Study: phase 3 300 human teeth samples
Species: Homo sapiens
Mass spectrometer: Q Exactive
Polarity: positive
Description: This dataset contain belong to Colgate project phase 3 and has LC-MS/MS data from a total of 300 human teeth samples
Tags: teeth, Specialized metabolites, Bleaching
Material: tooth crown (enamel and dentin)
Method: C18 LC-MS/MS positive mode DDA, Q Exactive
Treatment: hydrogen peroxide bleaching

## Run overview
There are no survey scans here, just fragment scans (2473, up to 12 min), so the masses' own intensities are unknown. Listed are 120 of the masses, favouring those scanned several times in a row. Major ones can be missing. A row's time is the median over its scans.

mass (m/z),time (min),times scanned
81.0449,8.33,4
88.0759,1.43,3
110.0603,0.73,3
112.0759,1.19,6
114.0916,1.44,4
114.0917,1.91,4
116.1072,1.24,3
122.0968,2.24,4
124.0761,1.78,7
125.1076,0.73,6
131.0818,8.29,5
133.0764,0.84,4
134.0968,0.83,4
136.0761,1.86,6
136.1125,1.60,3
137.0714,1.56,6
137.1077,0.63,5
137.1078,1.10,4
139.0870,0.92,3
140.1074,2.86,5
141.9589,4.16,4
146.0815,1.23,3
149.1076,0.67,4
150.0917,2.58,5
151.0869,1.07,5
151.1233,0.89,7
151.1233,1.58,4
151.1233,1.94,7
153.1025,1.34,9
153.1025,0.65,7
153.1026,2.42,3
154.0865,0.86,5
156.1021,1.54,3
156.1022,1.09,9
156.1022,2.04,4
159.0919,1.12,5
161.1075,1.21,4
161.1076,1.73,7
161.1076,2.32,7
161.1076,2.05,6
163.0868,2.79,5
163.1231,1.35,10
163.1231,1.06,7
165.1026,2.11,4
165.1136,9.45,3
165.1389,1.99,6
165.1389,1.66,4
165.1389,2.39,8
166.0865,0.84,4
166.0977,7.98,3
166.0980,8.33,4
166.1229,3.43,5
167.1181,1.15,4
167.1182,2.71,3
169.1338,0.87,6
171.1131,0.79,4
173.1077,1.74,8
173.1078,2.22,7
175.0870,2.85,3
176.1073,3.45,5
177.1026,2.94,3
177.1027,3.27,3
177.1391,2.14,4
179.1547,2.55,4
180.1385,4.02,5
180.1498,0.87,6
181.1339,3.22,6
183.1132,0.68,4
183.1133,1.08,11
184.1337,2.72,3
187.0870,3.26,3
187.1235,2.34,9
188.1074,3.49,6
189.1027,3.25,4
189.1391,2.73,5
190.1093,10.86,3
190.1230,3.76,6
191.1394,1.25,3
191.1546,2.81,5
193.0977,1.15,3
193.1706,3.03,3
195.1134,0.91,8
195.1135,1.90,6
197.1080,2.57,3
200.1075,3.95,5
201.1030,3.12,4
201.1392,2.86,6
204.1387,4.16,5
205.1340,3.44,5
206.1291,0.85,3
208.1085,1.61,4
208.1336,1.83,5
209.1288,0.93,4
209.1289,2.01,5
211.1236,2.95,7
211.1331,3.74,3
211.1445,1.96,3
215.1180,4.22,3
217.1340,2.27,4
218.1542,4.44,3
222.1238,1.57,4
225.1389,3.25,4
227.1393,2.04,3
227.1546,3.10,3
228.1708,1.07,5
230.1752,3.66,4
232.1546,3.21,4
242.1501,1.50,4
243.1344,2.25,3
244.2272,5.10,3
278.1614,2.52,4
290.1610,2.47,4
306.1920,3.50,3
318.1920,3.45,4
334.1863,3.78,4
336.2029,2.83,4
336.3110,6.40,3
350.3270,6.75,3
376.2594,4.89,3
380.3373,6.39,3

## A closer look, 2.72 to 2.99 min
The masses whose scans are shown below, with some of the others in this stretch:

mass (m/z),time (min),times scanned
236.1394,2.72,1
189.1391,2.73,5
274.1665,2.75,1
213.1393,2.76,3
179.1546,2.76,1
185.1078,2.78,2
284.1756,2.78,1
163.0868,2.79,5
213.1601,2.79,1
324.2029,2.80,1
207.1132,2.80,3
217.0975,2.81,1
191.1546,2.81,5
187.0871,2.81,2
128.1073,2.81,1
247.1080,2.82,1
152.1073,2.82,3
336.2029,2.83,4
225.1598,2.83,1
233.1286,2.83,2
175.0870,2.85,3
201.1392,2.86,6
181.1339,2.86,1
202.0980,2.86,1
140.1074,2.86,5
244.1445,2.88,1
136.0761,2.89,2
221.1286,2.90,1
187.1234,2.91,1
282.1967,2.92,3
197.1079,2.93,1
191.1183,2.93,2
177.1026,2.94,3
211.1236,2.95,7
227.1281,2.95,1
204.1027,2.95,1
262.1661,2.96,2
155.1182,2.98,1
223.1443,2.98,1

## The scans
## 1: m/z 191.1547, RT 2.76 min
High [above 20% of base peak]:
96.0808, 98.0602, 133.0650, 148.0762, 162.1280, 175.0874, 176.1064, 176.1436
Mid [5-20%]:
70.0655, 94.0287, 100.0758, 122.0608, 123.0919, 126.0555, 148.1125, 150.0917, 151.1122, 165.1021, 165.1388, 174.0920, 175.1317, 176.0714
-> Tentative composition C12H19N2+. Some main peaks are unassigned, so the spectrum may be mixed.

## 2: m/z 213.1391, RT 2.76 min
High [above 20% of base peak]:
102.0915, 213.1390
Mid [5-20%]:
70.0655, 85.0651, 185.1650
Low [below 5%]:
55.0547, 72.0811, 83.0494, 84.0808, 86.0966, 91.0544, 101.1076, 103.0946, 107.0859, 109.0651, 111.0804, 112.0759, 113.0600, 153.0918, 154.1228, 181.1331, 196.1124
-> Ion formula C14H17N2+; adduct and structure open. This scan alone may not settle the call.

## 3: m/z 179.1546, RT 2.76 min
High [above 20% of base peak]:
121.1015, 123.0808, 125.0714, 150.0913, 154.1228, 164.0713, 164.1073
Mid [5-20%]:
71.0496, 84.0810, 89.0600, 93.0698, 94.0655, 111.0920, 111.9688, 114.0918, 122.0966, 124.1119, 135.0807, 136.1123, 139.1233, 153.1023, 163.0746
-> Ion formula C11H19N2+; adduct and structure open. This scan alone may not settle the call. Some main peaks are unassigned, so the spectrum may be mixed.

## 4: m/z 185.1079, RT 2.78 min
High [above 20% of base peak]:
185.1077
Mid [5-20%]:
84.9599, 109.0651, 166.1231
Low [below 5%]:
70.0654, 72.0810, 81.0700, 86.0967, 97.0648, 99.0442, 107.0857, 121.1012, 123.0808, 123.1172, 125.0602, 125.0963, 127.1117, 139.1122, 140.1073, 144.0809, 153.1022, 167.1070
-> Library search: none. Formula: undetermined. By mass alone: 144.0809 C10H10N+, 123.1172 C9H15+, 121.1012 C9H13+, 107.0857 C8H11+, 81.0700 C6H9+.

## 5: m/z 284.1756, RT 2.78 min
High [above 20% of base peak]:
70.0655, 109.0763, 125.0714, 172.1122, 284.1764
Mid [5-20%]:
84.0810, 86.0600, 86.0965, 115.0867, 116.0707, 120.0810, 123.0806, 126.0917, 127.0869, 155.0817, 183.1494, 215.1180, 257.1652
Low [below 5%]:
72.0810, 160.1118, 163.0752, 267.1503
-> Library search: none. Tentative formulas, best first: C17H22N3O+ 0.90. The first would be C17H21N3O as [M+H]+. If C17H22N3O+: fragments: 257.1652 C16H21N2O+, 215.1180 C13H15N2O+, 172.1122 C12H14N+, 160.1118 C11H14N+, 127.0869 C6H11N2O+, 126.0917 C7H12NO+, 125.0714 C6H9N2O+, 123.0806 C8H11O+, 120.0810 C8H10N+, 115.0867 C5H11N2O+, 109.0763 C6H9N2+, 86.0965 C5H12N+, 86.0600 C4H8NO+, 84.0810 C5H10N+, 70.0655 C4H8N+. Losses from the precursor: HCN to 257.1652.

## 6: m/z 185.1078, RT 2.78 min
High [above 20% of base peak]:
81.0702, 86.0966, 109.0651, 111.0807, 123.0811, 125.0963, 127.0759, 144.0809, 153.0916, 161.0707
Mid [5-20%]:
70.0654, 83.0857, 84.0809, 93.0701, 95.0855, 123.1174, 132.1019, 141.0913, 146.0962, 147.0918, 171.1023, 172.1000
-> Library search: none. Formula: undetermined. By mass alone: 144.0809 C10H10N+, 123.1174 C9H15+, 95.0855 C7H11+, 93.0701 C7H9+, 83.0857 C6H11+, 81.0702 C6H9+.

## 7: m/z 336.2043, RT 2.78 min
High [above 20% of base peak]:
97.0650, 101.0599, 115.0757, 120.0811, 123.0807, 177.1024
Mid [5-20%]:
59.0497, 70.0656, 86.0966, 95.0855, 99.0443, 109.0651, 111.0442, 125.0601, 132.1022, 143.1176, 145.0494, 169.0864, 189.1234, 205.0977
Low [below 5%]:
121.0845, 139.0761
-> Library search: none. Formula: undetermined. By mass alone: 132.1022 C6H14NO2+, 125.0601 C7H9O2+, 123.0807 C8H11O+, 120.0811 C8H10N+, 115.0757 C6H11O2+, 111.0442 C6H7O2+, 109.0651 C7H9O+, 101.0599 C5H9O2+, 99.0443 C5H7O2+, 97.0650 C6H9O+, 95.0855 C7H11+, 86.0966 C5H12N+, 70.0656 C4H8N+, 59.0497 C3H7O+.

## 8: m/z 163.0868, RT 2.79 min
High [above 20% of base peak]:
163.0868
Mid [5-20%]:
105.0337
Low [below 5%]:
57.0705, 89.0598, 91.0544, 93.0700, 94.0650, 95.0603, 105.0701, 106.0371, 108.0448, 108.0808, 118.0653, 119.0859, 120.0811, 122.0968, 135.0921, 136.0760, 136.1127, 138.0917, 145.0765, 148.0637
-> Ion C9H11N2O+, likely [M+H]+ of C9H10N2O; structure open.
Peak assignments: 91.0544 C7H7+ | 93.0700 C7H9+ | 94.0650 C6H8N+ | 95.0603 C5H7N2+ | 105.0337 C7H5O+ | 105.0701 C8H9+ | 108.0448 C6H6NO+ | 108.0808 C7H10N+ | 118.0653 C8H8N+ | 120.0811 C8H10N+ | 135.0921 C8H11N2+ | 136.0760 C8H10NO+ | 145.0765 C9H9N2+ | 148.0637 C8H8N2O+• | 163.0868 C9H11N2O+ precursor

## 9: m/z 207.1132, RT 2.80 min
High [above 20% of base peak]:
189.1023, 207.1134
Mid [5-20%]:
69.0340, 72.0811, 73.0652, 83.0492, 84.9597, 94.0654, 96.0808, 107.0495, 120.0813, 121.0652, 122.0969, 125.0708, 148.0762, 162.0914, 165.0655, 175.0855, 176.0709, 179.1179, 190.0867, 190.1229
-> Ion formula C11H15N2O2+; adduct and structure open.
Peak assignments: 69.0340 C4H5O+ | 72.0811 C4H10N+ | 73.0652 C4H9O+ | 83.0492 C5H7O+ | 94.0654 C6H8N+ | 96.0808 C6H10N+ | 107.0495 C7H7O+ | 120.0813 C8H10N+ | 121.0652 C8H9O+ | 122.0969 C8H12N+ | 125.0708 C6H9N2O+ | 148.0762 C9H10NO+ | 162.0914 C10H12NO+ | 165.0655 C8H9N2O2+ | 176.0709 C10H10NO2+ | 179.1179 C10H15N2O+ | 189.1023 C11H13N2O+ | 190.0867 C11H12NO2+ | 207.1134 C11H15N2O2+ precursor

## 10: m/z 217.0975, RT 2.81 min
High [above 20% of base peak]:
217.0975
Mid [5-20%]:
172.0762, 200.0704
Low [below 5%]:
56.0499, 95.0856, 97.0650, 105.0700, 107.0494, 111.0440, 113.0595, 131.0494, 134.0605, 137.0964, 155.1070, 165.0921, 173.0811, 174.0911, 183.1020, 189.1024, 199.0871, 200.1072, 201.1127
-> Ion C12H13N2O2+, likely [M+H]+ of C12H12N2O2; structure open.
Peak assignments: 56.0499 C3H6N+ | 97.0650 C6H9O+ | 105.0700 C8H9+ | 107.0494 C7H7O+ | 111.0440 C6H7O2+ | 113.0595 C6H9O2+ | 131.0494 C9H7O+ | 134.0605 C8H8NO+ | 172.0762 C11H10NO+ | 174.0911 C11H12NO+ | 189.1024 C11H13N2O+ | 199.0871 C12H11N2O+ | 200.0704 C12H10NO2+ | 217.0975 C12H13N2O2+ precursor

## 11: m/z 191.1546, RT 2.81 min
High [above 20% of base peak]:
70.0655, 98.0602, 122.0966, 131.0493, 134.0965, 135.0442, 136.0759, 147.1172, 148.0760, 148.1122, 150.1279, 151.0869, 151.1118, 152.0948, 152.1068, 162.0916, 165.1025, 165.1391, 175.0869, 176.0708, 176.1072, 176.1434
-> Tentative composition C12H19N2+. This scan alone may not settle the call. Some main peaks are unassigned, so the spectrum may be mixed.

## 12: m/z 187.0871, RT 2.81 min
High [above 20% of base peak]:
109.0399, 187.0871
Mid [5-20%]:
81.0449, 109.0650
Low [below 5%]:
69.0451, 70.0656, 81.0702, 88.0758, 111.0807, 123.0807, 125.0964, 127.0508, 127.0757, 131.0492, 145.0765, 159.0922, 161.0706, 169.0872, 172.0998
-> Ion C11H11N2O+, likely [M+H]+ of C11H10N2O; structure open.
Peak assignments: 69.0451 C3H5N2+ | 81.0449 C4H5N2+ | 109.0399 C5H5N2O+ | 109.0650 C7H9O+ | 187.0871 C11H11N2O+ precursor

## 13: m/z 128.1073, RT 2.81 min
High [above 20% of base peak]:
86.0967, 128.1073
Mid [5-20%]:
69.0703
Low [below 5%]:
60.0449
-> Ion formula C7H14NO+; adduct and structure open.
Peak assignments: 60.0449 C2H6NO+ | 69.0703 C5H9+ | 86.0967 C5H12N+ | 128.1073 C7H14NO+ precursor
Chance of each structure for C7H13NO [M+H]+: 30% N-pent-4-enylacetamide, C=CCCCNC(C)=O | 3% N-[(E)-pent-2-en-2-yl]acetamide, CCC=C(C)NC(C)=O | 67% something else

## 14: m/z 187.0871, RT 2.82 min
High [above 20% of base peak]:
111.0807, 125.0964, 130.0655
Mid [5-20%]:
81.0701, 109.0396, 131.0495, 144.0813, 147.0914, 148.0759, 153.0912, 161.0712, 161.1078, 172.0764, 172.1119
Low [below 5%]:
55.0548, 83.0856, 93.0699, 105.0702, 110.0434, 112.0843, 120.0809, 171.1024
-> Ion C11H11N2O+, likely [M+H]+ of C11H10N2O; structure open. This scan alone may not settle the call.
Peak assignments: 55.0548 C4H7+ | 93.0699 C7H9+ | 109.0396 C5H5N2O+ | 120.0809 C8H10N+ | 130.0655 C9H8N+ | 131.0495 C9H7O+ | 144.0813 C10H10N+ | 148.0759 C9H10NO+ | 161.0712 C9H9N2O+

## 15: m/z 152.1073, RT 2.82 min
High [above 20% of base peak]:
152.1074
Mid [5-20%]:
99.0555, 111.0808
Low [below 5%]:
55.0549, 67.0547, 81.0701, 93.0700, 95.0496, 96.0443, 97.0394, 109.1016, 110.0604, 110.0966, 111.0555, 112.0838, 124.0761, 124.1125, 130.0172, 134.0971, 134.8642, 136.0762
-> Ion formula C9H14NO+; adduct and structure open.
Peak assignments: 55.0549 C4H7+ | 67.0547 C5H7+ | 81.0701 C6H9+ | 93.0700 C7H9+ | 95.0496 C6H7O+ | 96.0443 C5H6NO+ | 109.1016 C8H13+ | 110.0604 C6H8NO+ | 110.0966 C7H12N+ | 111.0808 C7H11O+ | 124.0761 C7H10NO+ | 124.1125 C8H14N+ | 134.0971 C9H12N+ | 136.0762 C8H10NO+ | 152.1074 C9H14NO+ precursor

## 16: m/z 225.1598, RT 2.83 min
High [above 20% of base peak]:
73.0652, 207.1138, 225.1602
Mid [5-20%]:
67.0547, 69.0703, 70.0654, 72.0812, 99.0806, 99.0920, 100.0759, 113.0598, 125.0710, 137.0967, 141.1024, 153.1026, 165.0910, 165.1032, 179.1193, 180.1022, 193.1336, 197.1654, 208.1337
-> Ion C12H21N2O2+, likely [M+H]+ of C12H20N2O2; structure open.
Peak assignments: 67.0547 C5H7+ | 69.0703 C5H9+ | 70.0654 C4H8N+ | 72.0812 C4H10N+ | 73.0652 C4H9O+ | 99.0806 C6H11O+ | 99.0920 C5H11N2+ | 100.0759 C5H10NO+ | 113.0598 C6H9O2+ | 125.0710 C6H9N2O+ | 137.0967 C9H13O+ | 141.1024 C7H13N2O+ | 153.1026 C8H13N2O+ | 165.0910 C10H13O2+ | 165.1032 C9H13N2O+ | 179.1193 C10H15N2O+ | 180.1022 C10H14NO2+ | 193.1336 C11H17N2O+ | 197.1654 C11H21N2O+ | 208.1337 C12H18NO2+ | 225.1602 C12H21N2O2+ precursor

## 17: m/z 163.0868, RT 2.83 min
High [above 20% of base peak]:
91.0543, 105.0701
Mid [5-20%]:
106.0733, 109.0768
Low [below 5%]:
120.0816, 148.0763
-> Ion formula C9H11N2O+; adduct and structure open.
Peak assignments: 91.0543 C7H7+ | 105.0701 C8H9+ | 109.0768 C6H9N2+ | 120.0816 C8H10N+

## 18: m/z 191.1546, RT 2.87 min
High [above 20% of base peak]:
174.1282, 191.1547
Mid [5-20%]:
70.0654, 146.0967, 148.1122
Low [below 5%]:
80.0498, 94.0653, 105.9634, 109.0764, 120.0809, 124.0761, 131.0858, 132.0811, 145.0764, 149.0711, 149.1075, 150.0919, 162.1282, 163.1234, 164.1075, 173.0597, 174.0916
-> Ion formula C12H19N2+; adduct and structure open.
Peak assignments: 70.0654 C4H8N+ | 80.0498 C5H6N+ | 94.0653 C6H8N+ | 109.0764 C6H9N2+ | 120.0809 C8H10N+ | 131.0858 C10H11+ | 132.0811 C9H10N+ | 146.0967 C10H12N+ | 148.1122 C10H14N+ | 149.1075 C9H13N2+ | 162.1282 C11H16N+ | 163.1234 C10H15N2+ | 174.1282 C12H16N+ | 191.1547 C12H19N2+ precursor

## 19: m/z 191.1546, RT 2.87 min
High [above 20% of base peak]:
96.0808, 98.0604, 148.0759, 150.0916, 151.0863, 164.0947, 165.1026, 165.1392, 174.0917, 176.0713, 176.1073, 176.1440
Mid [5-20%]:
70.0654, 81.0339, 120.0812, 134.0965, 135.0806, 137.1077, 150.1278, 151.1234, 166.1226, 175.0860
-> Tentative composition C12H19N2+. This scan alone may not settle the call. Some main peaks are unassigned, so the spectrum may be mixed.

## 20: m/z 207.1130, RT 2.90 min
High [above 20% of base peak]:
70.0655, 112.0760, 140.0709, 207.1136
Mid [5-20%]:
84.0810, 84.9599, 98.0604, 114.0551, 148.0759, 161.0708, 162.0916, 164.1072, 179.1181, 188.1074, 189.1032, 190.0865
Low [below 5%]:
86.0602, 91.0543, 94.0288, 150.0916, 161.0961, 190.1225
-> Ion C11H15N2O2+, likely [M+H]+ of C11H14N2O2; structure open.
Peak assignments: 70.0655 C4H8N+ | 84.0810 C5H10N+ | 86.0602 C4H8NO+ | 91.0543 C7H7+ | 94.0288 C5H4NO+ | 98.0604 C5H8NO+ | 112.0760 C6H10NO+ | 114.0551 C5H8NO2+ | 140.0709 C7H10NO2+ | 148.0759 C9H10NO+ | 150.0916 C9H12NO+ | 161.0708 C9H9N2O+ | 162.0916 C10H12NO+ | 164.1072 C10H14NO+ | 179.1181 C10H15N2O+ | 189.1032 C11H13N2O+ | 190.0865 C11H12NO2+ | 207.1136 C11H15N2O2+ precursor

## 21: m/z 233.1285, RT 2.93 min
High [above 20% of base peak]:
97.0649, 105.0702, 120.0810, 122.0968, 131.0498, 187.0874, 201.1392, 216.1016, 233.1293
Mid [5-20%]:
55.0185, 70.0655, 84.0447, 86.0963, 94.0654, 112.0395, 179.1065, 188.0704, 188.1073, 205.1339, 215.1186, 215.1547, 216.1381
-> Ion C13H17N2O2+, likely [M+H]+ of C13H16N2O2; structure open.
Peak assignments: 55.0185 C3H3O+ | 70.0655 C4H8N+ | 84.0447 C4H6NO+ | 86.0963 C5H12N+ | 94.0654 C6H8N+ | 97.0649 C6H9O+ | 105.0702 C8H9+ | 112.0395 C5H6NO2+ | 120.0810 C8H10N+ | 122.0968 C8H12N+ | 131.0498 C9H7O+ | 179.1065 C11H15O2+ | 187.0874 C11H11N2O+ | 188.0704 C11H10NO2+ | 188.1073 C12H14NO+ | 205.1339 C12H17N2O+ | 215.1186 C13H15N2O+ | 216.1016 C13H14NO2+ | 233.1293 C13H17N2O2+ precursor

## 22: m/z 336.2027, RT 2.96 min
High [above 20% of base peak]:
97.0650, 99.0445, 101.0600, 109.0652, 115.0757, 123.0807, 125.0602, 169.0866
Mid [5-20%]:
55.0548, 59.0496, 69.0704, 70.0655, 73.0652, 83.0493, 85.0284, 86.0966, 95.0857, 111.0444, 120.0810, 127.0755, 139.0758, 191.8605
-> Ion C15H30NO7+, likely [M+NH4]+ of C15H26O7; structure open.
Peak assignments: 55.0548 C4H7+ | 59.0496 C3H7O+ | 69.0704 C5H9+ | 73.0652 C4H9O+ | 83.0493 C5H7O+ | 85.0284 C4H5O2+ | 95.0857 C7H11+ | 97.0650 C6H9O+ | 99.0445 C5H7O2+ | 101.0600 C5H9O2+ | 109.0652 C7H9O+ | 111.0444 C6H7O2+ | 115.0757 C6H11O2+ | 123.0807 C8H11O+ | 125.0602 C7H9O2+ | 127.0755 C7H11O2+ | 139.0758 C8H11O2+ | 169.0866 C9H13O3+

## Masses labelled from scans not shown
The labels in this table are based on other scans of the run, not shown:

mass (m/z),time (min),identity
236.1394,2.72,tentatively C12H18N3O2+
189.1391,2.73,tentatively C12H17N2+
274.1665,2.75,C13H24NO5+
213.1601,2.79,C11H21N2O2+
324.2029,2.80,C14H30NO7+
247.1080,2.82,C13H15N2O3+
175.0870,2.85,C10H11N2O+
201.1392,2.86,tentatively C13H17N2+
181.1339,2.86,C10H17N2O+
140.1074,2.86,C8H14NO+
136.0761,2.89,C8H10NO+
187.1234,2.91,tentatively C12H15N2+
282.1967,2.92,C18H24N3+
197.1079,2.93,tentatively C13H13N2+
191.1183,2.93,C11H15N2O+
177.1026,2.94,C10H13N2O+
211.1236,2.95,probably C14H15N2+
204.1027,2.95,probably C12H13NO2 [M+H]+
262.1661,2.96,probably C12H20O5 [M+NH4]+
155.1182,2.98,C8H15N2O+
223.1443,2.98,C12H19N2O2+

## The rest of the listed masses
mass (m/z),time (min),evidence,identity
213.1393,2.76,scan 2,probably C14H17N2+
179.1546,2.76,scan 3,probably C11H19N2+ (the spectrum may be mixed)
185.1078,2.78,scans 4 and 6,unknown
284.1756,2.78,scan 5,unknown
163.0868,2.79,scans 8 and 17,probably C9H10N2O [M+H]+
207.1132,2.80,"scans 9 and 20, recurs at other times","probably C11H14N2O2 [M+H]+ (perhaps background, or a peak's tail)"
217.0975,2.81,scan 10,probably C12H12N2O2 [M+H]+
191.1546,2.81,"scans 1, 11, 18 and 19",tentatively C12H19N2+ (the spectrum may be mixed)
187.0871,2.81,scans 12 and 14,probably C11H10N2O [M+H]+
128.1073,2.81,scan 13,C7H14NO+
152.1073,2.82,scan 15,C9H14NO+
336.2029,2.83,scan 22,probably C15H26O7 [M+NH4]+
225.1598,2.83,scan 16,probably C12H20N2O2 [M+H]+
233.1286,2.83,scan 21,probably C13H16N2O2 [M+H]+
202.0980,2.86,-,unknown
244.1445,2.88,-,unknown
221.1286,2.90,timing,probably [M+NH4]+ of the molecule that gives 204.1027 (C12H13NO2)
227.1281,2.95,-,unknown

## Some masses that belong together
- At 2.95 min, 2 masses probably come from one molecule, C12H13NO2: 204.1027 [M+H]+ and 221.1286 [M+NH4]+.